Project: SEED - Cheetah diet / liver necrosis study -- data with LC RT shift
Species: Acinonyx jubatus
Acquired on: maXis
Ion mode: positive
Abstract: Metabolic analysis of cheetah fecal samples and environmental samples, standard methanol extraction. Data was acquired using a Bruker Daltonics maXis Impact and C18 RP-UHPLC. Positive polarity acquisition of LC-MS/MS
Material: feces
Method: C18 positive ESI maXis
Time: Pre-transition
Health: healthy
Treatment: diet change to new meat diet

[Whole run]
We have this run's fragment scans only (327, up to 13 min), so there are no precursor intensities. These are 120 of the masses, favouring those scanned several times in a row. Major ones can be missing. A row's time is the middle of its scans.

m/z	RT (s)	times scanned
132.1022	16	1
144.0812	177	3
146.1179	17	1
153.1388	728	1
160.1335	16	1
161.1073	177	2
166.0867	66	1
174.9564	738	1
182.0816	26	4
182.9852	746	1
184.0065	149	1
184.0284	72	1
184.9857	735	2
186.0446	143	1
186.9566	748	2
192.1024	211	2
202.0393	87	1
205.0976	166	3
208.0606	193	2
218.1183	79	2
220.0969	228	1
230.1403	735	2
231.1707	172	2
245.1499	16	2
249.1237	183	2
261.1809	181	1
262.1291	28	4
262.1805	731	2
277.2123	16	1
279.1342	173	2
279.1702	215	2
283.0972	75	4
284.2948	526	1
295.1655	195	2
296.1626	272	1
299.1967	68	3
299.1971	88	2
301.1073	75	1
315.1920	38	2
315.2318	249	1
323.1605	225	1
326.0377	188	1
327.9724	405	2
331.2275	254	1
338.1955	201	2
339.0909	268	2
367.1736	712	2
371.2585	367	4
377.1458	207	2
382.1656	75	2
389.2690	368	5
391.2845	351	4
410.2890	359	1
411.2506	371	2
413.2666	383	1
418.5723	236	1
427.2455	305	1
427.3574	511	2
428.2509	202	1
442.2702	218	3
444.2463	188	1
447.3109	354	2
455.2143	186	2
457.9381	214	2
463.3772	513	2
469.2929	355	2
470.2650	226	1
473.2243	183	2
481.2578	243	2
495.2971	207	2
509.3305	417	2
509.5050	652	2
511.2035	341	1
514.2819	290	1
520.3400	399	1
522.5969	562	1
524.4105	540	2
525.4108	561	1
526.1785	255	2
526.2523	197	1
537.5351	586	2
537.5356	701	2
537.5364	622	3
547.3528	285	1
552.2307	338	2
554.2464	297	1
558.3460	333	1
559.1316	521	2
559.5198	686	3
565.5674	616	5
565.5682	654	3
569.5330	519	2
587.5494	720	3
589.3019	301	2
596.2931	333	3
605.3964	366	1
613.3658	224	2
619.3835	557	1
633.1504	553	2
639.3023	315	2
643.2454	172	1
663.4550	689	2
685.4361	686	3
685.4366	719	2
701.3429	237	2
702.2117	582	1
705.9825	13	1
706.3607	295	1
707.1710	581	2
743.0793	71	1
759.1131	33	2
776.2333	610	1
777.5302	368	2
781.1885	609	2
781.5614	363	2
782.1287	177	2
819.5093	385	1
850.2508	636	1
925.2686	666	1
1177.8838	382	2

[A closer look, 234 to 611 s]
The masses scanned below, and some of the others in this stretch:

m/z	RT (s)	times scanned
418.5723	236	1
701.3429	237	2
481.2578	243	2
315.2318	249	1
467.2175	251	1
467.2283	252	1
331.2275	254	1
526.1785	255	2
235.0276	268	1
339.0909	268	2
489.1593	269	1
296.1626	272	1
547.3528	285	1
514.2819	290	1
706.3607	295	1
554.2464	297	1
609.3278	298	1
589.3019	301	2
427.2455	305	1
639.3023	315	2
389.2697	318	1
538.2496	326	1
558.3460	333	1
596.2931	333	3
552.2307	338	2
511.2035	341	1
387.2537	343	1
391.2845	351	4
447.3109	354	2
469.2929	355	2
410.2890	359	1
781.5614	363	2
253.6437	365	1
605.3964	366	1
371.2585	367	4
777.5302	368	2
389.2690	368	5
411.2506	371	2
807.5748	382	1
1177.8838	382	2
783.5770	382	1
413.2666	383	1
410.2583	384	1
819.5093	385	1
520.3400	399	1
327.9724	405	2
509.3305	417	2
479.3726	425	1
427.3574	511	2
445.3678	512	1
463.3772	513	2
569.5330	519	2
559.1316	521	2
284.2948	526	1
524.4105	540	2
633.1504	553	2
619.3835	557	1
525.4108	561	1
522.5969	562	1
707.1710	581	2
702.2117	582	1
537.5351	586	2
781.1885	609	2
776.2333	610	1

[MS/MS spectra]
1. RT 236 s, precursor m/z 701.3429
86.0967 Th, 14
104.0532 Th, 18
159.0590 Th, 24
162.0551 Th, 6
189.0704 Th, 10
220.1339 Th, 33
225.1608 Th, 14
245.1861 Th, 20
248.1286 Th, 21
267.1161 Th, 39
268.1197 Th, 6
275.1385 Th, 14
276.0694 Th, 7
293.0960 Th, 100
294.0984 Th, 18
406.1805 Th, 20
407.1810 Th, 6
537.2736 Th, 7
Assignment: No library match. Ranked ion formulas (unconfirmed): C41H53N2O4S2+, score 0.21. Fragments with one fitting formula: 86.0967 C5H12N+.

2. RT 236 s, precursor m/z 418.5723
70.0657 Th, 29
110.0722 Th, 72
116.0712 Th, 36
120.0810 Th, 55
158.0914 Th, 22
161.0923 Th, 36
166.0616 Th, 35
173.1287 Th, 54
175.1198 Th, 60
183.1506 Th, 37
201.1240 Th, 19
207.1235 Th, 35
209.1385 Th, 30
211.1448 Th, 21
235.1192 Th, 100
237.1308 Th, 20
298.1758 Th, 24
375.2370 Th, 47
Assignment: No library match. No confident formula. Fragments with one fitting formula: 161.0923 C6H13N2O3+, 120.0810 C8H10N+, 116.0712 C5H10NO2+, 70.0657 C4H8N+. Possible markers: 120.0810 (phenylalanine immonium), 70.0657 (proline immonium).

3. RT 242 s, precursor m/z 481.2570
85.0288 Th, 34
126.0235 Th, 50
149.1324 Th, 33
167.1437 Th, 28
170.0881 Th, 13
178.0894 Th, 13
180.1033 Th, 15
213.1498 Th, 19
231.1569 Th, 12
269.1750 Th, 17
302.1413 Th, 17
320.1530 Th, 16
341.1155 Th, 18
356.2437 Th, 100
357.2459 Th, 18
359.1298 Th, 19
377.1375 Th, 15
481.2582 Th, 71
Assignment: Likely formula C21H40N2O8S ([M+H]+, ion C21H41N2O8S+).
Fragment ions:
  85.0288 C4H5O2+
  149.1324 C11H17+
  167.1437 C11H19O+
  178.0894 C7H16NO2S+
  213.1498 C12H21O3+
  269.1750 C15H25O4+
  302.1413 C14H24NO4S+
  320.1530 C14H26NO5S+
  356.2437 C19H34NO5+
  481.2582 C21H41N2O8S+ precursor
Ranked candidates for C21H40N2O8S [M+H]+:
  C[N+](C)(C)CC(CC(=O)[O-])OC(=O)CCCCCCCCCCC(=O)NCCS(=O)(=O)O (in silico): 0.23
  none of these: 0.77

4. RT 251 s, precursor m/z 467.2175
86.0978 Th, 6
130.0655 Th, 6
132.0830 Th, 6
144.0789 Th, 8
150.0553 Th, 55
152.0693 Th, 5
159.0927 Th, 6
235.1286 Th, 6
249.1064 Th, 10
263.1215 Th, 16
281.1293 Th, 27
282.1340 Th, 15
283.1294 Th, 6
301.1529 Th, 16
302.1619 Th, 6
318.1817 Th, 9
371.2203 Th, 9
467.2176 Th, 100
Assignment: Best ion formula, uncertain: C26H31N2O6+. This scan alone may not settle the call.
Fragment ions:
  130.0655 C9H8N+
  150.0553 C8H8NO2+
  159.0927 C10H11N2+
  235.1286 C9H19N2O5+
  281.1293 C17H17N2O2+
  282.1340 C14H20NO5+
  283.1294 C13H19N2O5+
  301.1529 C14H23NO6+•
  302.1619 C14H24NO6+
  318.1817 C19H26O4+•
  467.2176 C26H31N2O6+ precursor

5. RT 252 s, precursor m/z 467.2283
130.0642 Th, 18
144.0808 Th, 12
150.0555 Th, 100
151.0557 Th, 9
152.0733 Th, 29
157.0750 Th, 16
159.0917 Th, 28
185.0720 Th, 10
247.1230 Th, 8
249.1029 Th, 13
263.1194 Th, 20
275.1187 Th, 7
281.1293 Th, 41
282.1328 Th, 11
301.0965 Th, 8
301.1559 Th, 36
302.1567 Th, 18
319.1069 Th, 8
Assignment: Best ion formula, uncertain: C25H31N4O5+.
Fragment ions:
  144.0808 C10H10N+
  150.0555 C8H8NO2+
  159.0917 C10H11N2+
  185.0720 C11H9N2O+
  247.1230 C17H15N2+
  249.1029 C16H13N2O+
  263.1194 C17H15N2O+
  275.1187 C18H15N2O+
  281.1293 C17H17N2O2+
  301.1559 C17H21N2O3+
  319.1069 C19H15N2O3+

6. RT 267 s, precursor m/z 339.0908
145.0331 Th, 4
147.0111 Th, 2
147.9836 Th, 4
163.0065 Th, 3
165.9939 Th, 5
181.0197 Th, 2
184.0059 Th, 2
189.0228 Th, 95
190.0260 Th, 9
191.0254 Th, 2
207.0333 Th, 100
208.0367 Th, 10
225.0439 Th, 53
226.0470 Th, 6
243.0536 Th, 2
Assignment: Likely siloxane background ion.

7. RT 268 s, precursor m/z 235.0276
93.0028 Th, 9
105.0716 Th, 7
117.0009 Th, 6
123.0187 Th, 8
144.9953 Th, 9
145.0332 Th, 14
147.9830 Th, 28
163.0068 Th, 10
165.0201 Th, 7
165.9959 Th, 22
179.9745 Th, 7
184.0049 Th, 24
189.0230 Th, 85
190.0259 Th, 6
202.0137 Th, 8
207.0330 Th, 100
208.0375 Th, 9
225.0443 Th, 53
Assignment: Likely siloxane background ion.

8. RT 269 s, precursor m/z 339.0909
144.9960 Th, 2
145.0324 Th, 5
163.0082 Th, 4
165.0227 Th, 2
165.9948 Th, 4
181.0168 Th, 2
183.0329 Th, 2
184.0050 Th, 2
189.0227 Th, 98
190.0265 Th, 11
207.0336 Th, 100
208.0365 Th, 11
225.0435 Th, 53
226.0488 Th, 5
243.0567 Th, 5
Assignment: Likely siloxane background ion.

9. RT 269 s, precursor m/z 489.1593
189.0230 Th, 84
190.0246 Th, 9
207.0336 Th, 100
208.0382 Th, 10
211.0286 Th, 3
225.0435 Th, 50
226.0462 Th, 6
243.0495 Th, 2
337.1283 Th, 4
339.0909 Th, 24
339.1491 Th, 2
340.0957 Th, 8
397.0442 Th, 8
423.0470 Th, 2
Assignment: Likely siloxane background ion.

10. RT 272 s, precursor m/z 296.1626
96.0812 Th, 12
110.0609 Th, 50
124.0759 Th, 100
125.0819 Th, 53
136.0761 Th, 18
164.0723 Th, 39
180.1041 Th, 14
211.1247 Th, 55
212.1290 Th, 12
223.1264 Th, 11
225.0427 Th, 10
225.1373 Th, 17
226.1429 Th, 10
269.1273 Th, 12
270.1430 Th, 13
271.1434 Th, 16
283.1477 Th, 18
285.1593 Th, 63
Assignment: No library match. No confident formula. Fragments with one fitting formula: 136.0761 C8H10NO+, 125.0819 C5H9N4+, 124.0759 C7H10NO+, 110.0609 C6H8NO+, 96.0812 C6H10N+. Possible markers: 136.0761 (tyrosine immonium).

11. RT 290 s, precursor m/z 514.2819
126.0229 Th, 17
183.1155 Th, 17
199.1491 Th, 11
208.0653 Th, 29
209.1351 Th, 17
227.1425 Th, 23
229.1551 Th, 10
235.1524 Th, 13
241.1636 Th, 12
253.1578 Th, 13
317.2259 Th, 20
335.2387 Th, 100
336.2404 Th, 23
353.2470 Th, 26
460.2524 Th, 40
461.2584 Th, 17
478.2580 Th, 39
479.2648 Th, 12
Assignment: [M+H]+ of C26H43NO7S; best candidate, uncertain: 7-oxo-taurodeoxycholate, CC(CCC(=O)NCCS(=O)(=O)O)C1CCC2C3C(=O)CC4CC(O)CCC4(C)C3CC(O)C12C. Likely class: Steroids and steroid derivatives.
Fragment ions:
  126.0229 C2H8NO3S+
  199.1491 C15H19+
  208.0653 C7H14NO4S+
  227.1425 C16H19O+
  235.1524 C15H23S+
  241.1636 C14H25OS+
  317.2259 C24H29+
  335.2387 C24H31O+
  353.2470 C24H33O2+
  460.2524 C26H38NO4S+ loss of 3 H2O
Ranked candidates for C26H43NO7S [M+H]+:
  7-oxo-taurodeoxycholate, CC(CCC(=O)NCCS(=O)(=O)O)C1CCC2C3C(=O)CC4CC(O)CCC4(C)C3CC(O)C12C: 0.51
  none of these: 0.49

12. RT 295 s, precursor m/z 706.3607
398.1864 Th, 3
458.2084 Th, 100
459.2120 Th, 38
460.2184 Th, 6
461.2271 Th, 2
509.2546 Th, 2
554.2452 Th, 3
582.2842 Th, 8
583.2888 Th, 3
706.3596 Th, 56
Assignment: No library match. Ranked ion formulas (unconfirmed): C40H52NO10+, score 0.17.

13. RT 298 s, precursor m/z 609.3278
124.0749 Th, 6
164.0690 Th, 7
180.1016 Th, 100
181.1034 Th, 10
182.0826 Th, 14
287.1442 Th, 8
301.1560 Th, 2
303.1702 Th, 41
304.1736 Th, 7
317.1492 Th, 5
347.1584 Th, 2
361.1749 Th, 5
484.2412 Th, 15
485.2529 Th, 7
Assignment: Likely formula C33H44N4O7 ([M+H]+, ion C33H45N4O7+). Likely class: Tetrapyrroles and derivatives.
Fragment ions:
  180.1016 C10H14NO2+
  287.1442 C21H19O+
  303.1702 C17H23N2O3+
  317.1492 C17H21N2O4+
  361.1749 C19H25N2O5+

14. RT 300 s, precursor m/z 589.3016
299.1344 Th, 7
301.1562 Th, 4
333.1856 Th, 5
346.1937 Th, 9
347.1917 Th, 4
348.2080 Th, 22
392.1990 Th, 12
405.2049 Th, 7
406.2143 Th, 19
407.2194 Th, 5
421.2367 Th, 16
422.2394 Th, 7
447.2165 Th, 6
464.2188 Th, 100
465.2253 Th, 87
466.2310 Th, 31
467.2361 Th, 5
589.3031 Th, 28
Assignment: Likely formula C33H40N4O6 ([M+H]+, ion C33H41N4O6+).
Fragment ions:
  299.1344 C12H19N4O5+
  333.1856 C23H25O2+
  347.1917 C14H27N4O6+
  348.2080 C22H26N3O+
  406.2143 C24H28N3O3+
  447.2165 C28H31O5+
  464.2188 C26H30N3O5+
  465.2253 C26H31N3O5+•
  589.3031 C33H41N4O6+ precursor
Ranked candidates for C33H40N4O6 [M+H]+:
  CC=C1C(=CC2=NC(=Cc3[nH]c(CC4NC(=O)C(CC)=C4C)c(C)c3CCC(=O)O)C(CCC(=O)O)=C2C)NC(=O)C1C (in silico): 0.13
  none of these: 0.87

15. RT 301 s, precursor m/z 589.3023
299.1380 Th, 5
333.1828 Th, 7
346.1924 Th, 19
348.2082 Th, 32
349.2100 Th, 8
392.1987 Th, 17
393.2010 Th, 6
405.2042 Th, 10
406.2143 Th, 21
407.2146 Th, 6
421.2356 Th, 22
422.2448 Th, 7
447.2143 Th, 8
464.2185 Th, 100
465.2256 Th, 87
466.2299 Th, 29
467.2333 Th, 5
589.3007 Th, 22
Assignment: Likely formula C33H40N4O6 ([M+H]+, ion C33H41N4O6+).
Fragment ions:
  333.1828 C18H25N2O4+
  346.1924 C22H24N3O+
  348.2082 C22H26N3O+
  392.1987 C23H26N3O3+
  405.2042 C21H29N2O6+
  406.2143 C24H28N3O3+
  407.2146 C28H27N2O+
  421.2356 C22H33N2O6+
  422.2448 C25H32N3O3+
  464.2185 C26H30N3O5+
  465.2256 C26H31N3O5+•
  589.3007 C33H41N4O6+ precursor
Ranked candidates for C33H40N4O6 [M+H]+:
  CC=C1C(=CC2=NC(=Cc3[nH]c(CC4NC(=O)C(CC)=C4C)c(C)c3CCC(=O)O)C(CCC(=O)O)=C2C)NC(=O)C1C (in silico): 0.13
  none of these: 0.87

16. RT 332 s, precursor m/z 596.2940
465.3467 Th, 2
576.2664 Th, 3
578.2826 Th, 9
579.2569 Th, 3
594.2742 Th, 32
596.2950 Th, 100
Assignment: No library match. Ranked ion formulas (unconfirmed): C26H46NO14+, score 0.58. The first would be C26H45NO14 as [M+H]+. Losses from the precursor: H2O to 578.2826.

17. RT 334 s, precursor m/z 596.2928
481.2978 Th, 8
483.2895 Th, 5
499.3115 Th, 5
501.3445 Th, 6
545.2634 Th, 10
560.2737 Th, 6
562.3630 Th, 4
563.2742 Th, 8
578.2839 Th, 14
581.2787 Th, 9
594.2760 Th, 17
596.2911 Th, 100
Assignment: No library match. Ranked ion formulas (unconfirmed): C27H50NO9S2+, score 0.19. Losses from the precursor: H2O to 578.2839, 2 H2O to 560.2737.

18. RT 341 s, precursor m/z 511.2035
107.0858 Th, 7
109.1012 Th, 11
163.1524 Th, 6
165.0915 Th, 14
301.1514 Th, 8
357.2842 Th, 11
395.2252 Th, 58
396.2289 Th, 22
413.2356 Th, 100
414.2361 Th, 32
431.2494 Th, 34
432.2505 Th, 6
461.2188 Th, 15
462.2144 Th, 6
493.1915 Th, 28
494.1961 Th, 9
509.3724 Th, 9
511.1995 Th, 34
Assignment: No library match. No confident formula. Fragments with one fitting formula: 109.1012 C8H13+, 107.0858 C8H11+.

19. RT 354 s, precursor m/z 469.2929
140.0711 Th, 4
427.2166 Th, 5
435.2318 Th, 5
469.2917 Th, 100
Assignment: Best ion formula, uncertain: C27H42NaO5+. This scan alone may not settle the call.

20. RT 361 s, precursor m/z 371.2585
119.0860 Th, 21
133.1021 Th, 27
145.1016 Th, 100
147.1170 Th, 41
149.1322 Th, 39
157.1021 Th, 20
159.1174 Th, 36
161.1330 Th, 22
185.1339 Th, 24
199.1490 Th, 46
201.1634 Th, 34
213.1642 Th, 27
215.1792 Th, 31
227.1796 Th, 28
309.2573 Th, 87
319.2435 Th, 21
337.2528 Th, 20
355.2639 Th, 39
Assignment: Best ion formula, uncertain: C24H35O3+. Likely class: Steroids and steroid derivatives. This scan alone may not settle the call.
Fragment ions:
  119.0860 C9H11+
  133.1021 C10H13+
  145.1016 C11H13+
  147.1170 C11H15+
  149.1322 C11H17+
  157.1021 C12H13+
  159.1174 C12H15+
  161.1330 C12H17+
  199.1490 C15H19+
  201.1634 C15H21+
  213.1642 C16H21+
  215.1792 C16H23+
  227.1796 C17H23+
  309.2573 C23H33+ loss of CH2O3

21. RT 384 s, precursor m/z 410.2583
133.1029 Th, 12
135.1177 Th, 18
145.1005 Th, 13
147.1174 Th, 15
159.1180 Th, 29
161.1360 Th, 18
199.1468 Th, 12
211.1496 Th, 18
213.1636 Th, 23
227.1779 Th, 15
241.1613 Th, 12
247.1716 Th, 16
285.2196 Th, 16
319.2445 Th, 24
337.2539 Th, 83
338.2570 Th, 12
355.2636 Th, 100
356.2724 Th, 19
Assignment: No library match. No confident formula. Fragments with one fitting formula: 159.1180 C12H15+, 147.1174 C11H15+, 135.1177 C10H15+.

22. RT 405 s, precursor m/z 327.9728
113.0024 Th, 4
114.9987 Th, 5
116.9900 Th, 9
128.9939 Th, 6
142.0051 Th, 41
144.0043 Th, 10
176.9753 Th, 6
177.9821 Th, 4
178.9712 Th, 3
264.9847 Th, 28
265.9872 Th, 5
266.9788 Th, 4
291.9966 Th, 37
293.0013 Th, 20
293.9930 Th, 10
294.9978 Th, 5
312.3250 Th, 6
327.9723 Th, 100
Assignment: Likely formula C9H5Cl2F6NO ([M+H]+, ion C9H6Cl2F6NO+).
Fragment ions:
  114.9987 C5HF2O+
  116.9900 C5H3ClF+
  142.0051 C6H5ClNO+
  176.9753 C6H5Cl2NO+•
  177.9821 C6H6Cl2NO+
  264.9847 C8H4ClF6O+ loss of CH2ClN
  291.9966 C9H5ClF6NO+ loss of HCl
  327.9723 C9H6Cl2F6NO+ precursor
Ranked candidates for C9H5Cl2F6NO [M+H]+:
  2,5-dichloro-4-(1,1,2,3,3,3-hexafluoropropoxy)aniline, Nc1cc(Cl)c(OC(F)(F)C(F)C(F)(F)F)cc1Cl: 0.48
  Nc1c(Cl)cc(OC(F)(F)C(F)C(F)(F)F)cc1Cl (in silico): 0.03
  none of these: 0.49

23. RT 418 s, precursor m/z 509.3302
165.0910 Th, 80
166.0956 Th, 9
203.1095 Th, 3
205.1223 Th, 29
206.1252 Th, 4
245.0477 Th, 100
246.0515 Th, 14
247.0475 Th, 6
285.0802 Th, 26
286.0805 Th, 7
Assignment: Likely formula C29H48O5S ([M+H]+, ion C29H49O5S+).
Fragment ions:
  165.0910 C10H13O2+
  205.1223 C13H17O2+
  245.0477 C10H13O5S+
  285.0802 C13H17O5S+
Ranked candidates for C29H48O5S [M+H]+:
  Cc1c(C)c2c(c(C)c1OS(=O)(=O)O)CCC(C)(C=CCC(C)CCCC(C)CCCC(C)C)O2 (in silico): 0.10
  none of these: 0.90

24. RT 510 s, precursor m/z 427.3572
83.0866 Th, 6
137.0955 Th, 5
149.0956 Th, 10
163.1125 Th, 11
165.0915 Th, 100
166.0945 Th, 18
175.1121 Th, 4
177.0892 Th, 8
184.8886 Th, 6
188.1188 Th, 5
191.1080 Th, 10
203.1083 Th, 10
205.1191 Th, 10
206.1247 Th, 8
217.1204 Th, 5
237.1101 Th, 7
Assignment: Likely formula C29H46O2 ([M+H]+, ion C29H47O2+). This scan alone may not settle the call.
Fragment ions:
  83.0866 C6H11+
  137.0955 C9H13O+
  149.0956 C10H13O+
  163.1125 C11H15O+
  165.0915 C10H13O2+
  175.1121 C12H15O+
  191.1080 C12H15O2+

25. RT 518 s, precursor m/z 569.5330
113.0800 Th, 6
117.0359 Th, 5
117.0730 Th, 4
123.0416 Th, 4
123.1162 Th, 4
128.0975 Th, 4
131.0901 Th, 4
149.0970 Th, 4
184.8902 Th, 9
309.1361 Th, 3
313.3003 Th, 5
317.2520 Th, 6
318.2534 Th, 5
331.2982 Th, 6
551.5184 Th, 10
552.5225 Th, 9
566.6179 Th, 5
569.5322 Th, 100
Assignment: Best ion formula, uncertain: C39H69O2+. This scan alone may not settle the call.

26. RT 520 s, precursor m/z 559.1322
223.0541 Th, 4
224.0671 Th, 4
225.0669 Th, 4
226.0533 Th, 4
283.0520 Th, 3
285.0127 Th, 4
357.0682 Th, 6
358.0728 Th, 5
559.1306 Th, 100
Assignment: Likely siloxane background ion. This scan alone may not settle the call.

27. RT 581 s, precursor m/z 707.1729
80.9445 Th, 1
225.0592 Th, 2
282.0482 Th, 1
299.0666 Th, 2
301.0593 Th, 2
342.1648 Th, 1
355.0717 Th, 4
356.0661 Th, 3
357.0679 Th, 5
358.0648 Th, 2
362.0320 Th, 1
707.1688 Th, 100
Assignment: Likely siloxane background ion. This scan alone may not settle the call.

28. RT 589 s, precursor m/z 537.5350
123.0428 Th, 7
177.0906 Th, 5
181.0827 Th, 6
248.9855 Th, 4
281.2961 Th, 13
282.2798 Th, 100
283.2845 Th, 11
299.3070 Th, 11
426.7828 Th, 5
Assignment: [M+H]+ of C34H68N2O2; a weak lead is N-[2-(hexadecanoylamino)ethyl]hexadecanamide, CCCCCCCCCCCCCCCC(=O)NCCNC(=O)CCCCCCCCCCCCCCC or something close to it. Likely class: Fatty Acyls.
Fragment ions:
  281.2961 C18H37N2+
  282.2798 C18H36NO+
  299.3070 C18H39N2O+

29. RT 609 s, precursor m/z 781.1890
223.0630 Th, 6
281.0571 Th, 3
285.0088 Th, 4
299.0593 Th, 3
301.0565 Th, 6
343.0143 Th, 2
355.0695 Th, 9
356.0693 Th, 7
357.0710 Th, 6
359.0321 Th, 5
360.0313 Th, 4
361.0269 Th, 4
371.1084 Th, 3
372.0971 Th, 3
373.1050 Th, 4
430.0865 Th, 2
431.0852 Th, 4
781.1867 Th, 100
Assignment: Likely siloxane background ion.

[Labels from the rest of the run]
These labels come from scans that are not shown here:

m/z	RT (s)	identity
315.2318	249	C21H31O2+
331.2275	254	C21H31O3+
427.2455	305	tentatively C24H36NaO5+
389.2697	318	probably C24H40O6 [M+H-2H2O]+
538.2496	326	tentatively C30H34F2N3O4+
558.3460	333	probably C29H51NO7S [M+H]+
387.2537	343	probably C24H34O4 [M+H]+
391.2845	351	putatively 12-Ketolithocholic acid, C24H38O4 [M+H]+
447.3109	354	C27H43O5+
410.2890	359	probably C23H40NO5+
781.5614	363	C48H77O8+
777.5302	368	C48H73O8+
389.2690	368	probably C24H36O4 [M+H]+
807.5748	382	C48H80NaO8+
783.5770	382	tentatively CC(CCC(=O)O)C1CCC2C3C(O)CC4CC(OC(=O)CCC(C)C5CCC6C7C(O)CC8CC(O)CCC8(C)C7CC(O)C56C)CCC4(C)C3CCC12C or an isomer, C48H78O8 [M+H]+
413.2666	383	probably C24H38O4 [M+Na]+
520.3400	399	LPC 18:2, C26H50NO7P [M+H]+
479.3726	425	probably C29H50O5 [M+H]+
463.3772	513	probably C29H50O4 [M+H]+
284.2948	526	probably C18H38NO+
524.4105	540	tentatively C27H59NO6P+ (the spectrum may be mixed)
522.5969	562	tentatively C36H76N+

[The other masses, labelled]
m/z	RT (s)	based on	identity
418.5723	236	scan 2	no label
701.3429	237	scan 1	no label
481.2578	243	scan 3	probably C21H40N2O8S [M+H]+
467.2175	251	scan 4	tentatively C26H31N2O6+
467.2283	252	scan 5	tentatively C25H31N4O5+
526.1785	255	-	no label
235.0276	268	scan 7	probably a siloxane background ion
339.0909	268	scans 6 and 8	probably a siloxane background ion
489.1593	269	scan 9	probably a siloxane background ion
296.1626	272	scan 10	no label
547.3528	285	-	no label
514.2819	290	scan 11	tentatively 7-oxo-taurodeoxycholate, C26H43NO7S [M+H]+
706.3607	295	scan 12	no label
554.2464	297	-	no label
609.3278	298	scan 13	probably C33H44N4O7 [M+H]+
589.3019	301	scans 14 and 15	probably C33H40N4O6 [M+H]+
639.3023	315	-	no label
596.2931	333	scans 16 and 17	no label
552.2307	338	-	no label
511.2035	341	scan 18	no label
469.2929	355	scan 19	tentatively C27H42NaO5+
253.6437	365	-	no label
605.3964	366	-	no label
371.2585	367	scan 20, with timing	probably [M+H-H2O]+ of the molecule that gives 389.2690 (C24H36O4)
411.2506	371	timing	probably [M+Na]+ of the molecule that gives 389.2690 (C24H36O4)
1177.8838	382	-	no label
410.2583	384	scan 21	no label
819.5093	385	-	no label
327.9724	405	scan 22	probably C9H5Cl2F6NO [M+H]+
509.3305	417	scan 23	probably C29H48O5S [M+H]+
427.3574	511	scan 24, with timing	probably [M+H-2H2O]+ of the molecule that gives 463.3772 (C29H50O4)
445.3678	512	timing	probably [M+H-H2O]+ of the molecule that gives 463.3772 (C29H50O4)
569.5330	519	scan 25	tentatively C39H69O2+
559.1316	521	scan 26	probably a siloxane background ion
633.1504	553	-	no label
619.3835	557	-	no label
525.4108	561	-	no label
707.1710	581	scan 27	probably a siloxane background ion
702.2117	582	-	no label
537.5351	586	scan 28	tentatively N-[2-(hexadecanoylamino)ethyl]hexadecanamide or an isomer, C34H68N2O2 [M+H]+, usually a lab contaminant
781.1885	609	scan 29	probably a siloxane background ion
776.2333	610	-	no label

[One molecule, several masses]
- At 368 s, 3 masses probably come from one molecule, C24H36O4: 389.2690 [M+H]+, 411.2506 [M+Na]+ and 371.2585 [M+H-H2O]+.
- At 513 s, 3 masses probably come from one molecule, C29H50O4: 463.3772 [M+H]+, 445.3678 [M+H-H2O]+ and 427.3574 [M+H-2H2O]+.